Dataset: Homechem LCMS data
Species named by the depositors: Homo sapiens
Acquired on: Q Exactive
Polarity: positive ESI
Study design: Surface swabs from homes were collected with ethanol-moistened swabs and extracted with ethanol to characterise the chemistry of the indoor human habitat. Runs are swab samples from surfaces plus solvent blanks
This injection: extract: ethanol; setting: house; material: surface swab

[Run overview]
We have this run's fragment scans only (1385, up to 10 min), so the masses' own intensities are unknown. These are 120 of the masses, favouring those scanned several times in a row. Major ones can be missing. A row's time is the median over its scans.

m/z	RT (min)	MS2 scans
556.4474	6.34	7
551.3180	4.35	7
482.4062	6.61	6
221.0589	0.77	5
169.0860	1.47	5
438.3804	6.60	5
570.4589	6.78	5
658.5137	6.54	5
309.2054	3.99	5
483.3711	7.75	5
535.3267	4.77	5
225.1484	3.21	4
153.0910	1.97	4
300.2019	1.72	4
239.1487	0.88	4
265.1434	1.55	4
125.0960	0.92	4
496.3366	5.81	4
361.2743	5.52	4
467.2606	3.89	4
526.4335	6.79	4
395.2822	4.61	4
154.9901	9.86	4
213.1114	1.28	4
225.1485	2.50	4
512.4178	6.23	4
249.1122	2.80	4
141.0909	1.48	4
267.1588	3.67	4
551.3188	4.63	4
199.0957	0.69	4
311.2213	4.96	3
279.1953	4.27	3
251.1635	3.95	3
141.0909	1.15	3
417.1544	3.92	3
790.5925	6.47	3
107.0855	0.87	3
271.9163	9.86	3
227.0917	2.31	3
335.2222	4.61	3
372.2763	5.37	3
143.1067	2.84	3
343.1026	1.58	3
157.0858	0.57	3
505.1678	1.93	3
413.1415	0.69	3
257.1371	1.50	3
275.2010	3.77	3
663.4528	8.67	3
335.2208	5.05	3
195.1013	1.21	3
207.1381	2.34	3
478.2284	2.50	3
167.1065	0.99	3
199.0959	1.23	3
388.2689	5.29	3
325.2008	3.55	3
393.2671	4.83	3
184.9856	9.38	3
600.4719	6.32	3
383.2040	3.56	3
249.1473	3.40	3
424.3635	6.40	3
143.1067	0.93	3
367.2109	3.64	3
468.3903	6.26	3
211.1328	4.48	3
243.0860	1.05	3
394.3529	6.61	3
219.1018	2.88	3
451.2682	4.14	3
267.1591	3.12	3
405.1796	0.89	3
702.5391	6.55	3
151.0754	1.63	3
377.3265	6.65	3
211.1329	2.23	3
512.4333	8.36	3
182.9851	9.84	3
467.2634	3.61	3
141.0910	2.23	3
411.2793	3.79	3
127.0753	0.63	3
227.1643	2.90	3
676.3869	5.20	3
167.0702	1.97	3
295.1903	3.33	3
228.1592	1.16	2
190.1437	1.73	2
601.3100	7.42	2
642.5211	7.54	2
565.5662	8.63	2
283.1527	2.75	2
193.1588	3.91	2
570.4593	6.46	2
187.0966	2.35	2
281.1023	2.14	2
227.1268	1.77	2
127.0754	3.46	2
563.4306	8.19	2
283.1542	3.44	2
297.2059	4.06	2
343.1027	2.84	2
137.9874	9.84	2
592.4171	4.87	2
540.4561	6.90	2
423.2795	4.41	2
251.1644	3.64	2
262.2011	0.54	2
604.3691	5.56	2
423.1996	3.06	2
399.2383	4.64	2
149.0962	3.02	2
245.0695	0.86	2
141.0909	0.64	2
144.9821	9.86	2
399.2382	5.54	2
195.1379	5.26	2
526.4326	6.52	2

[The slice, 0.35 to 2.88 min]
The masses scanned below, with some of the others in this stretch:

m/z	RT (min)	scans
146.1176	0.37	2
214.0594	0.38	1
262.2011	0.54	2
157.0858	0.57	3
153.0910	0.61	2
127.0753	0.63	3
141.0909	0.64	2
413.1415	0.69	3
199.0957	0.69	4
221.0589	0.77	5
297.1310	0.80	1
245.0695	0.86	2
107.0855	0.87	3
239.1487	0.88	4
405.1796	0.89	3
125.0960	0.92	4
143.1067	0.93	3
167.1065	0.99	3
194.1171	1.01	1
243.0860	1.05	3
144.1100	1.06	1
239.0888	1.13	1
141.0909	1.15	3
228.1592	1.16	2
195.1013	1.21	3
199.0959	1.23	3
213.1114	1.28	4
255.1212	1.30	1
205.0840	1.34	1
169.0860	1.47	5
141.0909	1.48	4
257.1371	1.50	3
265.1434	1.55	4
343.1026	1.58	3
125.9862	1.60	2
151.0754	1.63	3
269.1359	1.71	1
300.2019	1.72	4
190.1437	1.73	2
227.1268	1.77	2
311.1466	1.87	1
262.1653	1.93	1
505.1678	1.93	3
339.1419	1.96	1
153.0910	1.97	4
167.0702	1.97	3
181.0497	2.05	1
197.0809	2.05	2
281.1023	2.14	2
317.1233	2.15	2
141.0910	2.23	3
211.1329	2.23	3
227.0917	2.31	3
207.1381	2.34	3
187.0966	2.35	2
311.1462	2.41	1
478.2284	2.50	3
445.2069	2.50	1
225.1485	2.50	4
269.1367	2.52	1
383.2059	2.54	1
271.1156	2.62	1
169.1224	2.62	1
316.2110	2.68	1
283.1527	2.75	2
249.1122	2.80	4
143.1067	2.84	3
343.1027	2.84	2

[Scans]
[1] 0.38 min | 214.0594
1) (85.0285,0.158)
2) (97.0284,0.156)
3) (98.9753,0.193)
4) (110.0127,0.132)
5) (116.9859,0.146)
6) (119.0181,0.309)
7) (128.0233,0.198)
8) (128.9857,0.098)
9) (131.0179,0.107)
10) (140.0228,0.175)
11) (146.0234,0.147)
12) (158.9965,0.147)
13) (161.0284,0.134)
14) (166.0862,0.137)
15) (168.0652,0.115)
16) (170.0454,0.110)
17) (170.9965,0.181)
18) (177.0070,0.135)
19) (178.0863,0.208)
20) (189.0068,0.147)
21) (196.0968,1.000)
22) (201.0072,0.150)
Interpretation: Reads as calcium adduct ion (CaC4H16NO6+). (p = 0.56)

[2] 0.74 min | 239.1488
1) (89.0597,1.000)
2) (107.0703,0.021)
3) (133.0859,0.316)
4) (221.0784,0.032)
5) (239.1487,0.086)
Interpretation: [M+H]+ of C10H22O6, probably pentaethylene glycol, OCCOCCOCCOCCOCCO. (p = 0.90).
Peaks:
239.1487 C10H23O6+ (precursor)
133.0859 C6H13O3+ (piece *CCOCCOCCO)
89.0597 C4H9O2+ (piece *CCOCCO)
Structure candidates for C10H22O6 [M+H]+, most likely first:
pentaethylene glycol, OCCOCCOCCOCCOCCO 0.90
other 0.10

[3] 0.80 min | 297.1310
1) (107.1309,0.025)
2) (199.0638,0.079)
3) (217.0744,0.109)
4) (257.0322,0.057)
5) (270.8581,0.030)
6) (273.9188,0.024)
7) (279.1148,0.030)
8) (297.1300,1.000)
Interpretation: Best ion formula, uncertain: C13H22NaO6+. This ion alone may not settle the call.

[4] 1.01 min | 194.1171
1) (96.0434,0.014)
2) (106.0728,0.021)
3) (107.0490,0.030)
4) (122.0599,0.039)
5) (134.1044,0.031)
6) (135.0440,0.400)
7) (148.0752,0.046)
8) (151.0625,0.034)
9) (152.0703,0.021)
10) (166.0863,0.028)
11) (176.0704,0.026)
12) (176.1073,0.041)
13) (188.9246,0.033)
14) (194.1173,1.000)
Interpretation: Likely formula C11H15NO2 ([M+H]+, ion C11H16NO2+). (p = 0.83).
Peaks:
194.1173 C11H16NO2+ (precursor)
176.1073 C11H14NO+ loss of H2O
166.0863 C9H12NO2+ loss of C2H4
152.0703 C8H10NO2+ loss of C3H6
148.0752 C9H10NO+ loss of C2H6O
135.0440 C8H7O2+ loss of C3H9N
122.0599 C7H8NO+ loss of C4H8O
107.0490 C7H7O+ loss of C4H9NO
Structure candidates for C11H15NO2 [M+H]+, most likely first:
2-phenyl-2-(propylamino)acetic acid, CCCNC(C(=O)O)c1ccccc1 0.13
2-phenyl-2-(trimethylazaniumyl)acetate, C[N+](C)(C)C(C(=O)[O-])c1ccccc1 0.07
other 0.80

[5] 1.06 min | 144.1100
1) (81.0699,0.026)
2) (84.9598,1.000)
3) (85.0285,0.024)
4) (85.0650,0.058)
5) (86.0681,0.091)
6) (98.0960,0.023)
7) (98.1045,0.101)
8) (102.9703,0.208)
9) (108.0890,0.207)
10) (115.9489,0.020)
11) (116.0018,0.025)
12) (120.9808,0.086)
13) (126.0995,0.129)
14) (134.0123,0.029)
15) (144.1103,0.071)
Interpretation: The ion is C8H15O2+. What was isolated is the M+1 isotope of that ion.

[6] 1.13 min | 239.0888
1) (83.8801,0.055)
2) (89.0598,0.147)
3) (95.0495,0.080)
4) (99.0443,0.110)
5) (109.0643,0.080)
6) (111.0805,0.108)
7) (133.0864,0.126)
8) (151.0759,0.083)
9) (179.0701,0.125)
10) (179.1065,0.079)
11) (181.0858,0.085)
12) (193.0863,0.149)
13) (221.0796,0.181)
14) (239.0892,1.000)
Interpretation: Likely formula C10H16O5 ([M+Na]+, ion C10H16NaO5+). This scan alone may not settle the call. (p = 0.85).
Peaks:
239.0892 C10H16NaO5+ (precursor)
181.0858 C10H13O3+
179.0701 C10H11O3+
151.0759 C9H11O2+
133.0864 C6H13O3+
111.0805 C7H11O+
109.0643 C7H9O+
99.0443 C5H7O2+
95.0495 C6H7O+
89.0598 C4H9O2+

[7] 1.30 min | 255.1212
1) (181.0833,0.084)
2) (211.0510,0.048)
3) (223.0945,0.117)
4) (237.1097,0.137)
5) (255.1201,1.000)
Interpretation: Best ion formula, uncertain: C11H20NaO5+. This scan alone may not settle the call. (p = 0.77).
Peaks:
255.1201 C11H20NaO5+ (precursor)
237.1097 C11H18NaO4+ loss of H2O
223.0945 C10H16NaO4+ loss of CH4O
181.0833 C8H14NaO3+ loss of C3H6O2

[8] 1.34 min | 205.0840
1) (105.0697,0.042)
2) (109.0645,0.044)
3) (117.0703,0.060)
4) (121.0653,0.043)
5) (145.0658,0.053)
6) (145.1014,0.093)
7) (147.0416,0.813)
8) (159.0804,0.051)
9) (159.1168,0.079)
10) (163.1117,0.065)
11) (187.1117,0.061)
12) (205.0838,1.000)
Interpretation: Best ion formula, uncertain: C10H14NaO3+. (p = 0.73).
Peaks:
205.0838 C10H14NaO3+ (precursor)
147.0416 C7H8NaO2+ loss of C3H6O
145.0658 C10H9O+
121.0653 C8H9O+ loss of C2H5NaO2
117.0703 C9H9+
109.0645 C7H9O+ loss of C3H5NaO2
105.0697 C8H9+
Structure candidates for C10H14O3 [M+Na]+, most likely first:
2,2,6-trimethyl-7,7a-dihydro-3aH-1,3-benzodioxol-4-one, CC1=CC(=O)C2OC(C)(C)OC2C1 0.09
2,2-dimethyl-4,4a,8,8a-tetrahydro-1,3-benzodioxin-5-one, CC1(C)OCC2C(=O)C=CCC2O1 0.07
5-[(4S)-2,2-dimethyl-1,3-dioxolan-4-yl]penta-2,4-dienal, CC1(C)OCC(C=CC=CC=O)O1 0.06
2,2,3a-trimethyl-4,7a-dihydro-1,3-benzodioxol-5-one, CC1(C)OC2C=CC(=O)CC2(C)O1 0.04
2,2,7a-trimethyl-3a,4-dihydro-1,3-benzodioxol-5-one, CC1(C)OC2CC(=O)C=CC2(C)O1 0.03
other 0.71

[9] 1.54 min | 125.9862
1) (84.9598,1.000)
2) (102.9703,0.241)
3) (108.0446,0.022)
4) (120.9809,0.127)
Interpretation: Reads as calcium adduct ion (CaC3H4NO2+). (p = 0.65)

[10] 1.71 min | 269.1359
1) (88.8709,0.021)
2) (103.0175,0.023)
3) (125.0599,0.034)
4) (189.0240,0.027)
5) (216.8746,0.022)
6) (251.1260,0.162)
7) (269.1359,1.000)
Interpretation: Best ion formula, uncertain: C12H22NaO5+. (p = 0.79).
Peaks:
269.1359 C12H22NaO5+ (precursor)
251.1260 C12H20NaO4+ loss of H2O
125.0599 C7H9O2+

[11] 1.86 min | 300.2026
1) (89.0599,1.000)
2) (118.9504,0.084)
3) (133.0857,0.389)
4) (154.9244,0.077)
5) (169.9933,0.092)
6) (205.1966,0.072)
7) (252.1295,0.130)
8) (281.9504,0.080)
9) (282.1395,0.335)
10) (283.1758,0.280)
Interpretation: Neutral losses: NH3 to 283.1758. By mass alone: 89.0599 C4H9O2+. Often a marker: 89.0599 (polyethylene glycol unit); isomers are possible. Formula: undetermined. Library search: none.

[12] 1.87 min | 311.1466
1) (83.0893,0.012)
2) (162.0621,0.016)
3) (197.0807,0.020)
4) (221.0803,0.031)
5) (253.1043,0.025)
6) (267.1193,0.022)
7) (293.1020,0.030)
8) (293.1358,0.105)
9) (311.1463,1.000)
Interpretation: Best ion formula, uncertain: C14H24NaO6+. (p = 0.69).
Peaks:
311.1463 C14H24NaO6+ (precursor)
293.1358 C14H22NaO5+ loss of H2O
253.1043 C11H18NaO5+ loss of C3H6O
197.0807 C10H13O4+

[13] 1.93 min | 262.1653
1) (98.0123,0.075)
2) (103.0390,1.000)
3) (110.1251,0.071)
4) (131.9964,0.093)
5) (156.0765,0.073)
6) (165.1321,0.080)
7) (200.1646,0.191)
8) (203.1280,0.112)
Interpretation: The ion is C12H24NO5+. This scan alone may not settle the call. (p = 0.97).
Peaks:
203.1280 C10H19O4+ loss of C2H5NO
200.1646 C11H22NO2+ loss of CH2O3
103.0390 C4H7O3+

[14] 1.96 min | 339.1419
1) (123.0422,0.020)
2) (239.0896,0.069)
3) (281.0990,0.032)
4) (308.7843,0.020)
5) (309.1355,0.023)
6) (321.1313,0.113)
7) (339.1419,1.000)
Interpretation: Best ion formula, uncertain: C15H24NaO7+. (p = 0.57).
Peaks:
339.1419 C15H24NaO7+ (precursor)
321.1313 C15H22NaO6+ loss of H2O
281.0990 C12H18NaO6+ loss of C3H6O
239.0896 C10H16NaO5+
123.0422 C5H8NaO2+

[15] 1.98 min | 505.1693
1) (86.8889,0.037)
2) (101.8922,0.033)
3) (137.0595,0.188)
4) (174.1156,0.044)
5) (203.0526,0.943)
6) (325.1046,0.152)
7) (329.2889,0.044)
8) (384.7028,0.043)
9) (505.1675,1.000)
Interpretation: Tentatively Hovetrichoside A, COc1cc(C(CO)C(OC2OC(CO)C(O)C(O)C2O)c2ccc(O)c(OC)c2)ccc1O or a related isomer (C23H30O11, [M+Na]+). (p = 0.60). Class: Stilbenes.
Peaks:
505.1675 C23H30NaO11+ (precursor)
325.1046 C17H18NaO5+
203.0526 C6H12NaO6+
137.0595 C8H9O2+

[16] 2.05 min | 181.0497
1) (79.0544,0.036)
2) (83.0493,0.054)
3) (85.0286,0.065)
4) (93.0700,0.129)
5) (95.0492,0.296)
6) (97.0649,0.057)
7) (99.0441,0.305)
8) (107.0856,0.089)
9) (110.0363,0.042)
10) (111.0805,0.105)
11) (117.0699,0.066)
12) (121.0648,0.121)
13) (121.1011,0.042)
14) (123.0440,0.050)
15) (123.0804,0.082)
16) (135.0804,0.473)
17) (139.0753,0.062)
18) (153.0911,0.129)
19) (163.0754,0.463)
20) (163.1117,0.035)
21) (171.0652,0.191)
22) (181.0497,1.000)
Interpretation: The ion is C9H9O4+.

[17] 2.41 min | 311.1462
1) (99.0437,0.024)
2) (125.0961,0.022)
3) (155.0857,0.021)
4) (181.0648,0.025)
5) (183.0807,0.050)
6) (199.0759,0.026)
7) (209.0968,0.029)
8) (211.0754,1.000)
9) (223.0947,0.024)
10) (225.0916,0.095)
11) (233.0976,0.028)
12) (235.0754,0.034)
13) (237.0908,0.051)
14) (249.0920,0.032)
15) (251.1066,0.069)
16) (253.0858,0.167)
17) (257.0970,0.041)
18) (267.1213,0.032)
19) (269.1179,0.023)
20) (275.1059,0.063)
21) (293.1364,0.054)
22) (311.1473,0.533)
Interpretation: Best ion formula, uncertain: C14H24NaO6+. This scan alone may not settle the call. Some main peaks are unassigned, so the spectrum may be mixed.

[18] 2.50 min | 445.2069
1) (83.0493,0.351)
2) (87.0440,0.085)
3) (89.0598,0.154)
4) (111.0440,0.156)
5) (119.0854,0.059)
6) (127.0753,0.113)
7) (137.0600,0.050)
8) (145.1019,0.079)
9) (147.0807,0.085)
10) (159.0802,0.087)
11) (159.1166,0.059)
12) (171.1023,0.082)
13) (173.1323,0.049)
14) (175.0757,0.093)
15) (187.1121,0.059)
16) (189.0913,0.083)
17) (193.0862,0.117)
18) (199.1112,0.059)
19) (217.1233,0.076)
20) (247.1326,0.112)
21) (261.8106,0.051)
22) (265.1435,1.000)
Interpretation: Tentatively dihydrophaseic acid 4-O-glucoside, CC(C=CC1(O)C2(C)COC1(C)CC(OC1OC(CO)C(O)C(O)C1O)C2)=CC(=O)O or a related isomer (C21H32O10, [M+H]+). (p = 0.51).
Peaks:
265.1435 C15H21O4+
247.1326 C15H19O3+
217.1233 C14H17O2+
199.1112 C14H15O+
193.0862 C11H13O3+
189.0913 C12H13O2+
187.1121 C13H15O+
175.0757 C11H11O2+
173.1323 C13H17+
171.1023 C9H15O3+
159.1166 C12H15+
159.0802 C11H11O+
147.0807 C10H11O+
145.1019 C11H13+
137.0600 C8H9O2+
127.0753 C7H11O2+
119.0854 C9H11+
111.0440 C6H7O2+
89.0598 C4H9O2+
87.0440 C4H7O2+
83.0493 C5H7O+

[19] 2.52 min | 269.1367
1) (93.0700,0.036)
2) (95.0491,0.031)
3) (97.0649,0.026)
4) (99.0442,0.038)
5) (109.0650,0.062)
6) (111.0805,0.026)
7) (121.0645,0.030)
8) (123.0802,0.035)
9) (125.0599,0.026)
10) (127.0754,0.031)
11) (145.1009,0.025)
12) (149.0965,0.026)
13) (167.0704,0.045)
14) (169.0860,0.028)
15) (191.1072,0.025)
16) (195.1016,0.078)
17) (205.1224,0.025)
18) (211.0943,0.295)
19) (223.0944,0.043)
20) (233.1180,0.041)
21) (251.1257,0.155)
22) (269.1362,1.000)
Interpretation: Best ion formula, uncertain: C12H22NaO5+. (p = 0.63).
Peaks:
269.1362 C12H22NaO5+ (precursor)
251.1257 C12H20NaO4+ loss of H2O
223.0944 C10H16NaO4+ loss of C2H6O
211.0943 C9H16NaO4+ loss of C3H6O
195.1016 C11H15O3+
191.1072 C12H15O2+
169.0860 C9H13O3+
167.0704 C9H11O3+
149.0965 C10H13O+
145.1009 C11H13+
127.0754 C7H11O2+
125.0599 C7H9O2+
123.0802 C8H11O+
121.0645 C8H9O+
111.0805 C7H11O+
109.0650 C7H9O+
99.0442 C5H7O2+
97.0649 C6H9O+
95.0491 C6H7O+
93.0700 C7H9+

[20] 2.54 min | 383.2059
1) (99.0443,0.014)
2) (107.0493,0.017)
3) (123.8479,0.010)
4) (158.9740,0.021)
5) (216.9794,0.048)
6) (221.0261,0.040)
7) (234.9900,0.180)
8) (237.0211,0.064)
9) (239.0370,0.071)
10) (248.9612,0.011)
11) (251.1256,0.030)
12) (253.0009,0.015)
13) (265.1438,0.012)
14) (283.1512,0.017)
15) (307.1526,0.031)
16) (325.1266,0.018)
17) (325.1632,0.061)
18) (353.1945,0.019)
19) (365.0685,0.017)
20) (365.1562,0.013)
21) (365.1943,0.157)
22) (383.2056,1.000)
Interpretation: Likely formula C18H32O7 ([M+Na]+, ion C18H32NaO7+).

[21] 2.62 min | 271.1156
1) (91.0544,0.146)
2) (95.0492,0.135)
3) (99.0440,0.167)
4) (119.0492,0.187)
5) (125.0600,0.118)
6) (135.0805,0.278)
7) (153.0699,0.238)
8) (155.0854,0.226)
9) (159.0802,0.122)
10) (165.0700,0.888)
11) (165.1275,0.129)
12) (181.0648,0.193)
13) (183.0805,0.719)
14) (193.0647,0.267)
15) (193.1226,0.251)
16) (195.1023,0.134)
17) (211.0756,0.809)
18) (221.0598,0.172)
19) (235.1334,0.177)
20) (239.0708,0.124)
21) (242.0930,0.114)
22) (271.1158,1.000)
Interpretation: Best ion formula, uncertain: C11H20NaO6+. This ion alone may not settle the call. Some main peaks are unassigned, so the spectrum may be mixed.

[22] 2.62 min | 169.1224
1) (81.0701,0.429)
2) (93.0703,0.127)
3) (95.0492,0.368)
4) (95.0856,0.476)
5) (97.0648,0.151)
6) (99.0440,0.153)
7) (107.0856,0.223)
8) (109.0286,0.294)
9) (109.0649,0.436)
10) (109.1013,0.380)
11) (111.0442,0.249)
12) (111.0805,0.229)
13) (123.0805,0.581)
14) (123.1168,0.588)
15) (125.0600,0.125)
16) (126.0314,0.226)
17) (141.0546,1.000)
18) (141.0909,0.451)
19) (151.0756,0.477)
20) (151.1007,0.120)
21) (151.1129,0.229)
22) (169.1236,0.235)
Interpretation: Likely formula C10H16O2 ([M+H]+, ion C10H17O2+). (p = 0.75).
Peaks:
169.1236 C10H17O2+ (precursor)
141.0909 C8H13O2+ loss of C2H4
125.0600 C7H9O2+ loss of C3H8
123.1168 C9H15+ loss of CH2O2
123.0805 C8H11O+ loss of C2H6O
111.0805 C7H11O+ loss of C3H6O
111.0442 C6H7O2+ loss of C4H10
109.1013 C8H13+ loss of C2H4O2
109.0649 C7H9O+ loss of C3H8O
107.0856 C8H11+ loss of C2H6O2
99.0440 C5H7O2+ loss of C5H10
97.0648 C6H9O+ loss of C4H8O
95.0856 C7H11+ loss of C3H6O2
95.0492 C6H7O+ loss of C4H10O
93.0703 C7H9+ loss of C3H8O2
81.0701 C6H9+ loss of C4H8O2

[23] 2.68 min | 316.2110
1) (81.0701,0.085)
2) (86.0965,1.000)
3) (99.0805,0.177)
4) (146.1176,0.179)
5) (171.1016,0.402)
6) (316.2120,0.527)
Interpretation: By mass alone: 171.1016 C9H15O3+, 146.1176 C7H16NO2+, 99.0805 C6H11O+, 86.0965 C5H12N+, 81.0701 C6H9+. Often a marker: 86.0965 (leucine or isoleucine immonium); isomers are possible. Candidate ion formulas, none certain: C16H30NO5+, score 0.48. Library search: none.

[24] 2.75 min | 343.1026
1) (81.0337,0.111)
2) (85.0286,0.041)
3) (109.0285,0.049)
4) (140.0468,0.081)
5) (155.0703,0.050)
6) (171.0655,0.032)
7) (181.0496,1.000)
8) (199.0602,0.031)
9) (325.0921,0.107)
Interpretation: Tentatively COc1cc(C(=O)OCC2OC(O)C(O)C(O)C2O)cc(OC)c1O or a related isomer (C15H20O10, [M+H-H2O]+). (p = 0.59).
Peaks:
325.0921 C15H17O8+ loss of H2O
181.0496 C9H9O4+
155.0703 C8H11O3+
109.0285 C6H5O2+
85.0286 C4H5O2+
81.0337 C5H5O+

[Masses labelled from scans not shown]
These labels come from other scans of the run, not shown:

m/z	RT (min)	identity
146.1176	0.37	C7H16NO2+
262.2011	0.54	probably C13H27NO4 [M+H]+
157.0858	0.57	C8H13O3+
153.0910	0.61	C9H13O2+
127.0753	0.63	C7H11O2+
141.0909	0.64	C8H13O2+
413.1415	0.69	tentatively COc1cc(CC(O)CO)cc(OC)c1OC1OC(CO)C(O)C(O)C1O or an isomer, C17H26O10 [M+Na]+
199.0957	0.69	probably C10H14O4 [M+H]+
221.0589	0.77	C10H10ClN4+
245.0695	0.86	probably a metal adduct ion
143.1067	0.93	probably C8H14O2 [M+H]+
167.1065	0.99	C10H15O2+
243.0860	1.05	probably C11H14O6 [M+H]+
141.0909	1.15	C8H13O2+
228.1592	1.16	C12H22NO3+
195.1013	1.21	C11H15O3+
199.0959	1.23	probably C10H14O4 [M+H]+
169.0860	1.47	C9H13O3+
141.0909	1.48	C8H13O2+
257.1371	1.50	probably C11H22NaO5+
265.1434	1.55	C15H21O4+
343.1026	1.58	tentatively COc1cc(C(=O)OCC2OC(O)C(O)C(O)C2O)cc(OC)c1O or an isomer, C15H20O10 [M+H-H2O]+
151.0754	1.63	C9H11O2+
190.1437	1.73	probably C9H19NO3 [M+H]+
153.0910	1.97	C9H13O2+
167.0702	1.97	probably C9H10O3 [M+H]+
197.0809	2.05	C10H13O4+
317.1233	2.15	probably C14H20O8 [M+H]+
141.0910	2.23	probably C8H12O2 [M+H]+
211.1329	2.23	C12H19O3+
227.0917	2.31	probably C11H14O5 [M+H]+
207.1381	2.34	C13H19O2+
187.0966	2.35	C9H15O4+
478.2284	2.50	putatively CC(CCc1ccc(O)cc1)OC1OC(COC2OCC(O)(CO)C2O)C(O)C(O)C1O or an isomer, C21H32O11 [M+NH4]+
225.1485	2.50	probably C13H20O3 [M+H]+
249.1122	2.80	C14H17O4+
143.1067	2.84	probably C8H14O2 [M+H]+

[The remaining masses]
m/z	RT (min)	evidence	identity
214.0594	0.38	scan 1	probably a calcium adduct ion
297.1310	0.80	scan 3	tentatively C13H22NaO6+
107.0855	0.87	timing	probably [M+H-2H2O]+ of the molecule that gives 143.1067 (C8H14O2)
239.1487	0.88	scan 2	likely pentaethylene glycol, C10H22O6 [M+H]+, usually a lab contaminant
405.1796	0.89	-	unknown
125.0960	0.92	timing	probably [M+H-H2O]+ of the molecule that gives 143.1067 (C8H14O2)
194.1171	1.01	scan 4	probably C11H15NO2 [M+H]+
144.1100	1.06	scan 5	perhaps an isotope peak of C8H15O2+
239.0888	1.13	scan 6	probably C10H16O5 [M+Na]+
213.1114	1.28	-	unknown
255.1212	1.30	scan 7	tentatively C11H20NaO5+
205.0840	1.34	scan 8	tentatively C10H14NaO3+
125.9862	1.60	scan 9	probably a calcium adduct ion
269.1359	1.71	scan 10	tentatively C12H22NaO5+
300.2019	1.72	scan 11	unknown
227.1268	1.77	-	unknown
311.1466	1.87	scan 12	tentatively C14H24NaO6+
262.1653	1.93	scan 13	probably C12H24NO5+
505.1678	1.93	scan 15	tentatively Hovetrichoside A or an isomer, C23H30O11 [M+Na]+
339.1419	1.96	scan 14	tentatively C15H24NaO7+
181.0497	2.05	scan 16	probably C9H9O4+
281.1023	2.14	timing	probably [M+H-2H2O]+ of the molecule that gives 317.1233 (C14H20O8)
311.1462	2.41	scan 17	tentatively C14H24NaO6+ (the spectrum may be mixed)
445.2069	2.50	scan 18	tentatively dihydrophaseic acid 4-O-glucoside or an isomer, C21H32O10 [M+H]+
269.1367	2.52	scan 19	tentatively C12H22NaO5+
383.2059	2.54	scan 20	probably C18H32O7 [M+Na]+
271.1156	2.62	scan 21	tentatively C11H20NaO6+ (the spectrum may be mixed)
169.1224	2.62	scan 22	probably C10H16O2 [M+H]+
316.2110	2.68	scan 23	unknown
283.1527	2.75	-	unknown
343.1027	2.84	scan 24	tentatively COc1cc(C(=O)OCC2OC(O)C(O)C(O)C2O)cc(OC)c1O or an isomer, C15H20O10 [M+H-H2O]+

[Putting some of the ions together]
- At 0.93 min, 3 masses probably come from one molecule, C8H14O2: 143.1067 [M+H]+, 125.0960 [M+H-H2O]+ and 107.0855 [M+H-2H2O]+.
- At 2.15 min, 2 masses probably come from one molecule, C14H20O8: 317.1233 [M+H]+ and 281.1023 [M+H-2H2O]+.